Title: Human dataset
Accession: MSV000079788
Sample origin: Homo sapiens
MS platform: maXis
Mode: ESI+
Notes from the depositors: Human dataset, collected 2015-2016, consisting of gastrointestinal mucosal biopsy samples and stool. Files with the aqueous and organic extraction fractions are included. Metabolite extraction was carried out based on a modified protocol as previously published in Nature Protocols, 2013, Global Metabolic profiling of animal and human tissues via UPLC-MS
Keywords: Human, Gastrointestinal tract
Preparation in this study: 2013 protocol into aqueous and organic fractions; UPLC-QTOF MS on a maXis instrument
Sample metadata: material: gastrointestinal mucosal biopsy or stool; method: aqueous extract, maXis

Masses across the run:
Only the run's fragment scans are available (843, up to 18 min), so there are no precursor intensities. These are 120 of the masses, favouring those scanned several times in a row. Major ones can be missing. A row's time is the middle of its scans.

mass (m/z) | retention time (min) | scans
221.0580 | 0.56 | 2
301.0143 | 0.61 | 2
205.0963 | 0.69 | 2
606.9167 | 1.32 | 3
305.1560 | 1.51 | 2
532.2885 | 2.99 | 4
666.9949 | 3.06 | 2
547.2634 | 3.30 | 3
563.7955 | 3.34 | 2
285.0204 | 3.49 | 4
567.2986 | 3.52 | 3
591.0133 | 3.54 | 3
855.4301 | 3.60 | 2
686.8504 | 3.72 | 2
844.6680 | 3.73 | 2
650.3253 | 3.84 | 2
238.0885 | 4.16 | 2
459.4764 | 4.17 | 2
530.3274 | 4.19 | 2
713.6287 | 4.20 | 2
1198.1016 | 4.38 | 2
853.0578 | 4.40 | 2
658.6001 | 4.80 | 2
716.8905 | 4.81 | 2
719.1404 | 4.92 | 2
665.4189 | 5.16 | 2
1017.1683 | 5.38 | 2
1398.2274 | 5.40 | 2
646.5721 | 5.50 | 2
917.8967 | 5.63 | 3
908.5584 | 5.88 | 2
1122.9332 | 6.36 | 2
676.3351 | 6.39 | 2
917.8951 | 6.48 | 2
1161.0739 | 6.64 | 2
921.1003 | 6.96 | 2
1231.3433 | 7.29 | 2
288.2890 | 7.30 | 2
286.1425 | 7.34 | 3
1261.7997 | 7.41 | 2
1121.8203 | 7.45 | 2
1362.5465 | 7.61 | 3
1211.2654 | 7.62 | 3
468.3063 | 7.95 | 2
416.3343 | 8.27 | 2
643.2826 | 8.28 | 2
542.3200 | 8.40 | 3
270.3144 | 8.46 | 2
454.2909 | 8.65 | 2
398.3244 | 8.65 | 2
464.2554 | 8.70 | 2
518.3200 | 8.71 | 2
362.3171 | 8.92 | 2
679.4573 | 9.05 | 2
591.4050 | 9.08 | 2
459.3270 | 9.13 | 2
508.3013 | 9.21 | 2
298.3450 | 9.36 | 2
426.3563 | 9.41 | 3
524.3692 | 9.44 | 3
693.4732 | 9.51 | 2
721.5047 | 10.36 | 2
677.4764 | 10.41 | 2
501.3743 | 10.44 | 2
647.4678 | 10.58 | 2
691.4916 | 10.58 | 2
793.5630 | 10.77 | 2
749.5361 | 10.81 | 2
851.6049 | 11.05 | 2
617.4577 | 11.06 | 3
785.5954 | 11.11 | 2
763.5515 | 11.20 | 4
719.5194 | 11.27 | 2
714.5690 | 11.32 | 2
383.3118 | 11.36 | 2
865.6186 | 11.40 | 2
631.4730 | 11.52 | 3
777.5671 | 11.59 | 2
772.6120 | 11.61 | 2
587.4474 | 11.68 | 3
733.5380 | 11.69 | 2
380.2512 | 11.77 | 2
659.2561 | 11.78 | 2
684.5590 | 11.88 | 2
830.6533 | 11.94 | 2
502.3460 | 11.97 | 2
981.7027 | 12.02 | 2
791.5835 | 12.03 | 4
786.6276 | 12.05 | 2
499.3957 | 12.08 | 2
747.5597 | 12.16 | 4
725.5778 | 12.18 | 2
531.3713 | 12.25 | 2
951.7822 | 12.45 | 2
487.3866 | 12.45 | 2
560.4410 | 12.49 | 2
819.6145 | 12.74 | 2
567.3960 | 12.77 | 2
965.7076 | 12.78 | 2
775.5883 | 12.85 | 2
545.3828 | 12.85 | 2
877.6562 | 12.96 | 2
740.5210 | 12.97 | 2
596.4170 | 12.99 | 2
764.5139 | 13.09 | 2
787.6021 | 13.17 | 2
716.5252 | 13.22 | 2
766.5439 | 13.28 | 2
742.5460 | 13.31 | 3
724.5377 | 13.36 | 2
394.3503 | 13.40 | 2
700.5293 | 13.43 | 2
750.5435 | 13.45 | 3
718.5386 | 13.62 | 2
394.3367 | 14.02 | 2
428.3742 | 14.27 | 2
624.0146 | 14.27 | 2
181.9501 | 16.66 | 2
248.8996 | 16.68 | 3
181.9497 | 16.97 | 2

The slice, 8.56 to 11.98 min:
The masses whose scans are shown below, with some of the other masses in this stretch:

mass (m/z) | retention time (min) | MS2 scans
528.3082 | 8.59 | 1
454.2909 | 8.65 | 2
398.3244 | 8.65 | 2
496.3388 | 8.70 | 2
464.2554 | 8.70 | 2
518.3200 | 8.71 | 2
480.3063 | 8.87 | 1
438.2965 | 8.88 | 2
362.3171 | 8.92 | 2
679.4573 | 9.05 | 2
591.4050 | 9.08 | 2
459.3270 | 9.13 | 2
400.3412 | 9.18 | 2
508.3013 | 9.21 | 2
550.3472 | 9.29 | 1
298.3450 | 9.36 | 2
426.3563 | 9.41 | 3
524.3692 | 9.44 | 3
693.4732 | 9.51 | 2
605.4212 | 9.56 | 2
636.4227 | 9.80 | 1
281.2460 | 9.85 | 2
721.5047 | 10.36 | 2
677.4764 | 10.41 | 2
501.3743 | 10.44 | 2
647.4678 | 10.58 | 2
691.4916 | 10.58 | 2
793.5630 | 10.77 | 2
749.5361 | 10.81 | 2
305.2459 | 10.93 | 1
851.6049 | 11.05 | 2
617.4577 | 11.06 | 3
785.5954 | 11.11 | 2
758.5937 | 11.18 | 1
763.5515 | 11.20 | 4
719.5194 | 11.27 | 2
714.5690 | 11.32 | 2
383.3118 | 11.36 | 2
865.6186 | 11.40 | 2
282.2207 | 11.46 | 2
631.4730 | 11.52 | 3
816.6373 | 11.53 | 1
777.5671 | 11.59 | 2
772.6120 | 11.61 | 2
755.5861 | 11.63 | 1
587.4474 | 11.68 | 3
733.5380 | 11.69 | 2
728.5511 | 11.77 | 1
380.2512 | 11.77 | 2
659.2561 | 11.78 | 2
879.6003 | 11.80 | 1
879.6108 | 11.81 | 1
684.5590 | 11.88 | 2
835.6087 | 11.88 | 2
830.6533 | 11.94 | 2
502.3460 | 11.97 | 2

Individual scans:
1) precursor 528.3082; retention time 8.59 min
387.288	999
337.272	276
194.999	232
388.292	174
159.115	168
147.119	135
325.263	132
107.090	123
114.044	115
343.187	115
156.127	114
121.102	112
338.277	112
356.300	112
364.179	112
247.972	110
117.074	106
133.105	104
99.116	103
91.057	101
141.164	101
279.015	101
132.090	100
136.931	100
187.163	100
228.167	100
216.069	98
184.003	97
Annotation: lysophosphatidylethanolamine; LPE 22:5; C27H46NO7P; [M+H]+. Double-bond position and branching are not determined.
Peaks: 387.288: C25H39O3+ (loss of C2H8NO4P); 343.187: C14H32O7P+ (loss of C13H15N); 337.272: C21H37O3+ (loss of C6H10NO4P); 141.164: C10H21+; 99.116: C7H15+

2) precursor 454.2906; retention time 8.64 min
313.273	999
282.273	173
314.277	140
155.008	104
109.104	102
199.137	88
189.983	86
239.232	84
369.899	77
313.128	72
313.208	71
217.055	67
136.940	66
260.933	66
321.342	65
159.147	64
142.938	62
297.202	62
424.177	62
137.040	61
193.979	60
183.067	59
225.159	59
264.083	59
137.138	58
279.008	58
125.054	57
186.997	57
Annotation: Level 3: LPE 16:0 | C21H44NO7P | [M+H]+. The spectrum gives chain length, not branching or attachment site.
Peaks: 313.273: C19H37O3+ (loss of C2H8NO4P); 225.159: C10H26O3P+

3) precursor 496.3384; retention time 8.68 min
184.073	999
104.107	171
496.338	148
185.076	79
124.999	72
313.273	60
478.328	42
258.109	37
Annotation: [M+H]+ of LPC 16:0, C24H50NO7P (rule-based lipid annotation).
Peaks: 496.338: precursor; 478.328: C24H49NO6P+ (loss of H2O); 313.273: C19H37O3+ (loss of C5H14NO4P); 184.073: C5H15NO4P+; 124.999: C2H6O4P+; 104.107: C5H14NO+

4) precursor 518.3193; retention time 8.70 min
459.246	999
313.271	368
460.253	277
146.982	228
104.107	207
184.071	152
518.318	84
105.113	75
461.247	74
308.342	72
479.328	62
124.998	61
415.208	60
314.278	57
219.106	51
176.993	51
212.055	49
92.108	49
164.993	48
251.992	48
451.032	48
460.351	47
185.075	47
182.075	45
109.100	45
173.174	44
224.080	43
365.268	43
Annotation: Elutes with scan 3, and together they fit one molecule, C24H50NO7P, as [M+H]+ there and [M+Na]+ here. [M+Na]+ of LPC 16:0, C24H50NO7P. (p = 0.91).
Peaks: 518.318: precursor; 459.246: C21H41NaO7P+ (loss of C3H9N); 365.268: C22H37O4+; 313.271: C19H37O3+; 146.982: C2H5NaO4P+; 109.100: C8H13+; 104.107: C5H14NO+

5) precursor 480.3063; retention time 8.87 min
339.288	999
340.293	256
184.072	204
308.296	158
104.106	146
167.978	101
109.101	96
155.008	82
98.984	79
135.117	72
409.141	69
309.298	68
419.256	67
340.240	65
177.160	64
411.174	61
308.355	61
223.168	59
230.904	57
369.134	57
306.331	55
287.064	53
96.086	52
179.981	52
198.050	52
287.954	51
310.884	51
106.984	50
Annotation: Ion formula C23H47NO7P+; adduct and structure open. (p = 0.98). Likely class: Glycerophospholipids.
Peaks: 419.256: C21H40O6P+ (loss of C2H7NO); 339.288: C21H39O3+ (loss of C2H8NO4P); 308.296: C20H38NO+ (loss of C3H9O6P); 223.168: C14H23O2+; 198.050: C5H13NO5P+; 184.072: C5H15NO4P+; 135.117: C10H15+; 109.101: C8H13+; 104.106: C5H14NO+; 98.984: H4O4P+

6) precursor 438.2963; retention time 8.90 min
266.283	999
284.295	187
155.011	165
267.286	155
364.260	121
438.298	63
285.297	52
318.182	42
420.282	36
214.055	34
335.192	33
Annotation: Likely formula C21H44NO6P ([M+H]+, ion C21H45NO6P+). (p = 0.93). Likely class: Glycerophospholipids.
Peaks: 438.298: precursor; 364.260: C18H39NO4P+ (loss of C3H6O2); 284.295: C18H38NO+ (loss of C3H7O5P); 266.283: C18H36N+ (loss of C3H9O6P); 155.011: C3H8O5P+

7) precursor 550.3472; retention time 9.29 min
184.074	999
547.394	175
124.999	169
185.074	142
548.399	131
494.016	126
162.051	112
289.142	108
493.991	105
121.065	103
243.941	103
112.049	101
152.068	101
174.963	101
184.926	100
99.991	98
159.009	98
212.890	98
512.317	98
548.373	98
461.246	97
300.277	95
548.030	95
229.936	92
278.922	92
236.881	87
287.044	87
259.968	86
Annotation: A weak lead: PC 19:1, C27H52NO8P, [M+H]+. (p = 0.50).
Peaks: 124.999: C2H6O4P+; 121.065: C8H9O+

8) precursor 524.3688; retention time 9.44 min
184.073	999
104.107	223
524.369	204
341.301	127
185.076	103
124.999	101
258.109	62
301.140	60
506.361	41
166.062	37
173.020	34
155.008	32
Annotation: Level 3: LPC 18:0 | C26H54NO7P | [M+H]+. The spectrum gives chain length, not branching or attachment site.
Peaks: 524.369: precursor; 506.361: C26H53NO6P+ (loss of H2O); 341.301: C21H41O3+ (loss of C5H14NO4P); 301.140: C11H26O7P+; 258.109: C8H21NO6P+; 184.073: C5H15NO4P+; 124.999: C2H6O4P+; 104.107: C5H14NO+

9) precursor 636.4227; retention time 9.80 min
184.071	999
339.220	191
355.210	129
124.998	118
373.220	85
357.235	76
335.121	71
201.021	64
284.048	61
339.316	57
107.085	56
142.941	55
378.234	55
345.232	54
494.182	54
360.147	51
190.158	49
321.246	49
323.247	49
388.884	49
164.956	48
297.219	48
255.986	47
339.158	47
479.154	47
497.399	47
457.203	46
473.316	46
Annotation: Best ion formula, uncertain: C32H63NO9P+. (p = 0.55). Likely class: Glycerophospholipids.
Peaks: 473.316: C29H46O3P+; 355.210: C19H31O6+; 190.158: C13H20N+; 124.998: C2H6O4P+; 107.085: C8H11+

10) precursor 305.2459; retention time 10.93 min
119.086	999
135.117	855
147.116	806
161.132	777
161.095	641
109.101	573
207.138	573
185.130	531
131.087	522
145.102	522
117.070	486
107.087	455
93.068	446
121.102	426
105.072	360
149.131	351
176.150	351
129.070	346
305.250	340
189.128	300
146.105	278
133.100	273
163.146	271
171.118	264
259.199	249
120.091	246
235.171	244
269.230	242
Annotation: Ion formula C20H33O2+; adduct and structure open. A better scan would help confirm this. (p = 0.96).
Peaks: 305.250: precursor; 207.138: C13H19O2+ (loss of C7H14); 189.128: C13H17O+ (loss of C7H16O); 161.132: C12H17+ (loss of C8H16O2); 161.095: C11H13O+ (loss of C9H20O); 149.131: C11H17+ (loss of C9H16O2); 147.116: C11H15+ (loss of C9H18O2); 145.102: C11H13+ (loss of C9H20O2); 135.117: C10H15+ (loss of C10H18O2); 133.100: C10H13+ (loss of C10H20O2); 129.070: C10H9+; 121.102: C9H13+ (loss of C11H20O2); 119.086: C9H11+ (loss of C11H22O2); 117.070: C9H9+ (loss of C11H24O2); 109.101: C8H13+ (loss of C12H20O2)

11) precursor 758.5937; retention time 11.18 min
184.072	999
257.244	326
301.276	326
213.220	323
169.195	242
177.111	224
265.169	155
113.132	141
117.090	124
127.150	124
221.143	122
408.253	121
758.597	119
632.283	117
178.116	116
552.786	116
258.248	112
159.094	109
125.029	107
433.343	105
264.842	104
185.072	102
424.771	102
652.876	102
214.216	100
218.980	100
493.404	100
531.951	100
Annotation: Small ions: 169.195 C12H25+, 113.132 C8H17+.

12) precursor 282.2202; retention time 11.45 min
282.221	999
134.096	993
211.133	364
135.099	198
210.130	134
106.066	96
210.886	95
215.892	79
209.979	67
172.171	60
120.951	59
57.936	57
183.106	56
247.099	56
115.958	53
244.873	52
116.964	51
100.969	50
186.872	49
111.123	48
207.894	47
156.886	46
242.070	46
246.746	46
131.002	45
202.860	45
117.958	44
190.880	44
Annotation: [M+H]+ of C20H27N; probably DBDPA, CC(C)(C)c1ccc(Nc2ccc(C(C)(C)C)cc2)cc1 or a near isomer. (p = 0.74). Likely class: Benzene and substituted derivatives.
Peaks: 282.221: precursor; 134.096: C9H12N+ (loss of C11H16); 106.066: C7H8N+ (loss of C13H20)
Ranked candidates for C20H27N [M+H]+: DBDPA, CC(C)(C)c1ccc(Nc2ccc(C(C)(C)C)cc2)cc1 45%; N-phenyl-4-(2,4,4-trimethylpentan-2-yl)aniline, CC(C)(C)CC(C)(C)c1ccc(Nc2ccccc2)cc1 12%; other 43%

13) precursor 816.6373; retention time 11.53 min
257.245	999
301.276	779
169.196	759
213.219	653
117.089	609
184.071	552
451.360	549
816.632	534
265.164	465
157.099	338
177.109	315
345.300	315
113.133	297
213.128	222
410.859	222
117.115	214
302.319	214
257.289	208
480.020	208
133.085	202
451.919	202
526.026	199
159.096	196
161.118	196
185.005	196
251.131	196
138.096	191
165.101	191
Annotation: Small ions: 169.196 C12H25+, 113.133 C8H17+.

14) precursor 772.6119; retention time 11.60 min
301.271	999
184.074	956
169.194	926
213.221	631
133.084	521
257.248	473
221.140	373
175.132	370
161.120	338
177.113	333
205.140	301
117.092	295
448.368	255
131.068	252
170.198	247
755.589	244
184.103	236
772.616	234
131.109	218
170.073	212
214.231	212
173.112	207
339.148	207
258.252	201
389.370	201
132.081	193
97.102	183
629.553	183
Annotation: Precursor loses NH3 to 755.589. Small ions: 169.194 C12H25+, 132.081 C9H10N+, 117.092 C6H13O2+, 97.102 C7H13+.

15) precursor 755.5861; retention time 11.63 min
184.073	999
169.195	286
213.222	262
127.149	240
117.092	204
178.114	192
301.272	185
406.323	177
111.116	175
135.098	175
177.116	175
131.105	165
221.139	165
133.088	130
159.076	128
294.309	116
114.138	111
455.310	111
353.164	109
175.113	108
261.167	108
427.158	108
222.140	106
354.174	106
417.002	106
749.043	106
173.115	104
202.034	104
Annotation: Small ions: 169.195 C12H25+, 127.149 C9H19+, 117.092 C6H13O2+, 111.116 C8H15+.

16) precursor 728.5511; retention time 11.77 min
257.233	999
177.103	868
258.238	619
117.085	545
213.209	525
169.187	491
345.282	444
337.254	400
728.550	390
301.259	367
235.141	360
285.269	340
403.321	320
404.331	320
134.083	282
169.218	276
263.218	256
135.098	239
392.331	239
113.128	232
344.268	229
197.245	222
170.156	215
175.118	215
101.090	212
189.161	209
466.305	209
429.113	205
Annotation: Best ion formula, uncertain: C41H79NO7P+. A better scan would help confirm this.

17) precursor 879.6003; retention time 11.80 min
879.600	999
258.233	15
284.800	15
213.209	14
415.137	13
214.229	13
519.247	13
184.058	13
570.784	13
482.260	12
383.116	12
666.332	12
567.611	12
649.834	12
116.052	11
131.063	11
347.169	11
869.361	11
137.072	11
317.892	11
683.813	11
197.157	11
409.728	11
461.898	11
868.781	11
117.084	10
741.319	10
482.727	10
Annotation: Best ion formula, uncertain: C48H89NaO10P+. This ion alone may not settle the call.

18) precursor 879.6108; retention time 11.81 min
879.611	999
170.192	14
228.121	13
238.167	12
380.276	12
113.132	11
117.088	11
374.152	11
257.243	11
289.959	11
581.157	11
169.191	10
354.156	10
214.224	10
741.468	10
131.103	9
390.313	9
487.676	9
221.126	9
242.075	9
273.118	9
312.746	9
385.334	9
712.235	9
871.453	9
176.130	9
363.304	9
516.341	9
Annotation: Best ion formula, uncertain: C48H89NaO10P+. This ion alone may not settle the call.

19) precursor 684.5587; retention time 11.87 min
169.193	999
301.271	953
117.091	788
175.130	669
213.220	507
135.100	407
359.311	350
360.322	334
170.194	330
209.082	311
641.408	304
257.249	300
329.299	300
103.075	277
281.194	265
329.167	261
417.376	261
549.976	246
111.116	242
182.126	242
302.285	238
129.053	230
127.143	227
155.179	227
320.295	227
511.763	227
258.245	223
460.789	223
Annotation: Small ions: 155.179 C11H23+, 111.116 C8H15+.

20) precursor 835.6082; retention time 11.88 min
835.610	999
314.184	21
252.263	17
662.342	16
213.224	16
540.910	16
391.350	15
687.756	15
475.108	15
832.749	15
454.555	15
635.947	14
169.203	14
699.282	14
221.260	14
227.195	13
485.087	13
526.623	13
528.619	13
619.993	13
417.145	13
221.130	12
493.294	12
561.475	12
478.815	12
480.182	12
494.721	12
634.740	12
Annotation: Best ion formula, uncertain: C48H85NO8P+. The selected precursor is its M+1 isotope peak.

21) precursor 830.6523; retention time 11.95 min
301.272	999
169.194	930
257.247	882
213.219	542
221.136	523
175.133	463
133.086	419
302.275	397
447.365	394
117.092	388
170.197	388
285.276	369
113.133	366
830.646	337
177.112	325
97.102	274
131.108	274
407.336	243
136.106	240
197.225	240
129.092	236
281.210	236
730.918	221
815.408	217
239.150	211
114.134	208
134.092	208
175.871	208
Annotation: Small ions: 169.194 C12H25+, 117.092 C6H13O2+, 113.133 C8H17+, 97.102 C7H13+.

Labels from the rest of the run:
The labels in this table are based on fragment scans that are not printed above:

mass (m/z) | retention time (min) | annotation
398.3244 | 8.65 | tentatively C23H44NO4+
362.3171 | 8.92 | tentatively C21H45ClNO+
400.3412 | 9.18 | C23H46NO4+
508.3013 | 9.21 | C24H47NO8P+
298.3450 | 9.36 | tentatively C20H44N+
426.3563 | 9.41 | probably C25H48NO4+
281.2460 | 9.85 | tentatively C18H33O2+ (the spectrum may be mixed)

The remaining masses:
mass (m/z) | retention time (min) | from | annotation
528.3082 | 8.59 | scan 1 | LPE 22:5, C27H46NO7P [M+H]+
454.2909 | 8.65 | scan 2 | LPE 16:0, C21H44NO7P [M+H]+
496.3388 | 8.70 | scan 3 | LPC 16:0, C24H50NO7P [M+H]+
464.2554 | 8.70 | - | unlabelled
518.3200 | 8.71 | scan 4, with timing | probably [M+Na]+ of the molecule that gives 496.3388 (LPC 16:0)
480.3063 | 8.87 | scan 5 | C23H47NO7P+
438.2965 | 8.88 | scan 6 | probably C21H44NO6P [M+H]+
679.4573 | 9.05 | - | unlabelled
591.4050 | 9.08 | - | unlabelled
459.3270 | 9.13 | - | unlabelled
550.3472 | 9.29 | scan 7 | tentatively PC 19:1, C27H52NO8P [M+H]+
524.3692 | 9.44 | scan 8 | LPC 18:0, C26H54NO7P [M+H]+
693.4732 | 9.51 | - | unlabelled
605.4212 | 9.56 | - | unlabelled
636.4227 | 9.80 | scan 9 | tentatively C32H63NO9P+
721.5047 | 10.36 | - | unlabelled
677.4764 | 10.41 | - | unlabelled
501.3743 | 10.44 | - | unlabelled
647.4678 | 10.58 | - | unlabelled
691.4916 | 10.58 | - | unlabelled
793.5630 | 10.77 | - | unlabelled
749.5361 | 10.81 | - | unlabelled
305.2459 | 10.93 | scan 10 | probably C20H33O2+
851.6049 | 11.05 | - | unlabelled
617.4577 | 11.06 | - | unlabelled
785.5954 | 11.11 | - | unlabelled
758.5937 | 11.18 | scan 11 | unlabelled
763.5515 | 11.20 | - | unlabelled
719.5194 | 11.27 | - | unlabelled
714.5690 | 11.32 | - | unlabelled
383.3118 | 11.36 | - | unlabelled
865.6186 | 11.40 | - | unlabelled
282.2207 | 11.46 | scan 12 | likely DBDPA or an isomer, C20H27N [M+H]+, usually a lab contaminant
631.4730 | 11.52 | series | likely a PEG-type polymer or detergent, one of a series with steps of C2H4O
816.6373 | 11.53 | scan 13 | unlabelled
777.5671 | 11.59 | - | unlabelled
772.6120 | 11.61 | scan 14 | unlabelled
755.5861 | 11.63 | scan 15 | unlabelled
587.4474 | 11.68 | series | likely a PEG-type polymer or detergent, one of a series with steps of C2H4O
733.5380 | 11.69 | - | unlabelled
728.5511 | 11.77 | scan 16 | tentatively C41H79NO7P+
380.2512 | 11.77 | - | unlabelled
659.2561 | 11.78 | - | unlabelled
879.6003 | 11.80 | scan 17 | tentatively C48H89NaO10P+
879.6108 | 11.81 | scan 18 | tentatively C48H89NaO10P+
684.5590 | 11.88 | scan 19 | unlabelled
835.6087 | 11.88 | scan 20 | perhaps an isotope peak of C48H85NO8P+
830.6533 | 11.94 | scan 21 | unlabelled
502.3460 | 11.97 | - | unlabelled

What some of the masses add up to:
- At 8.70 min, 2 masses probably come from one molecule, LPC 16:0 (C24H50NO7P): 496.3388 [M+H]+ and 518.3200 [M+Na]+.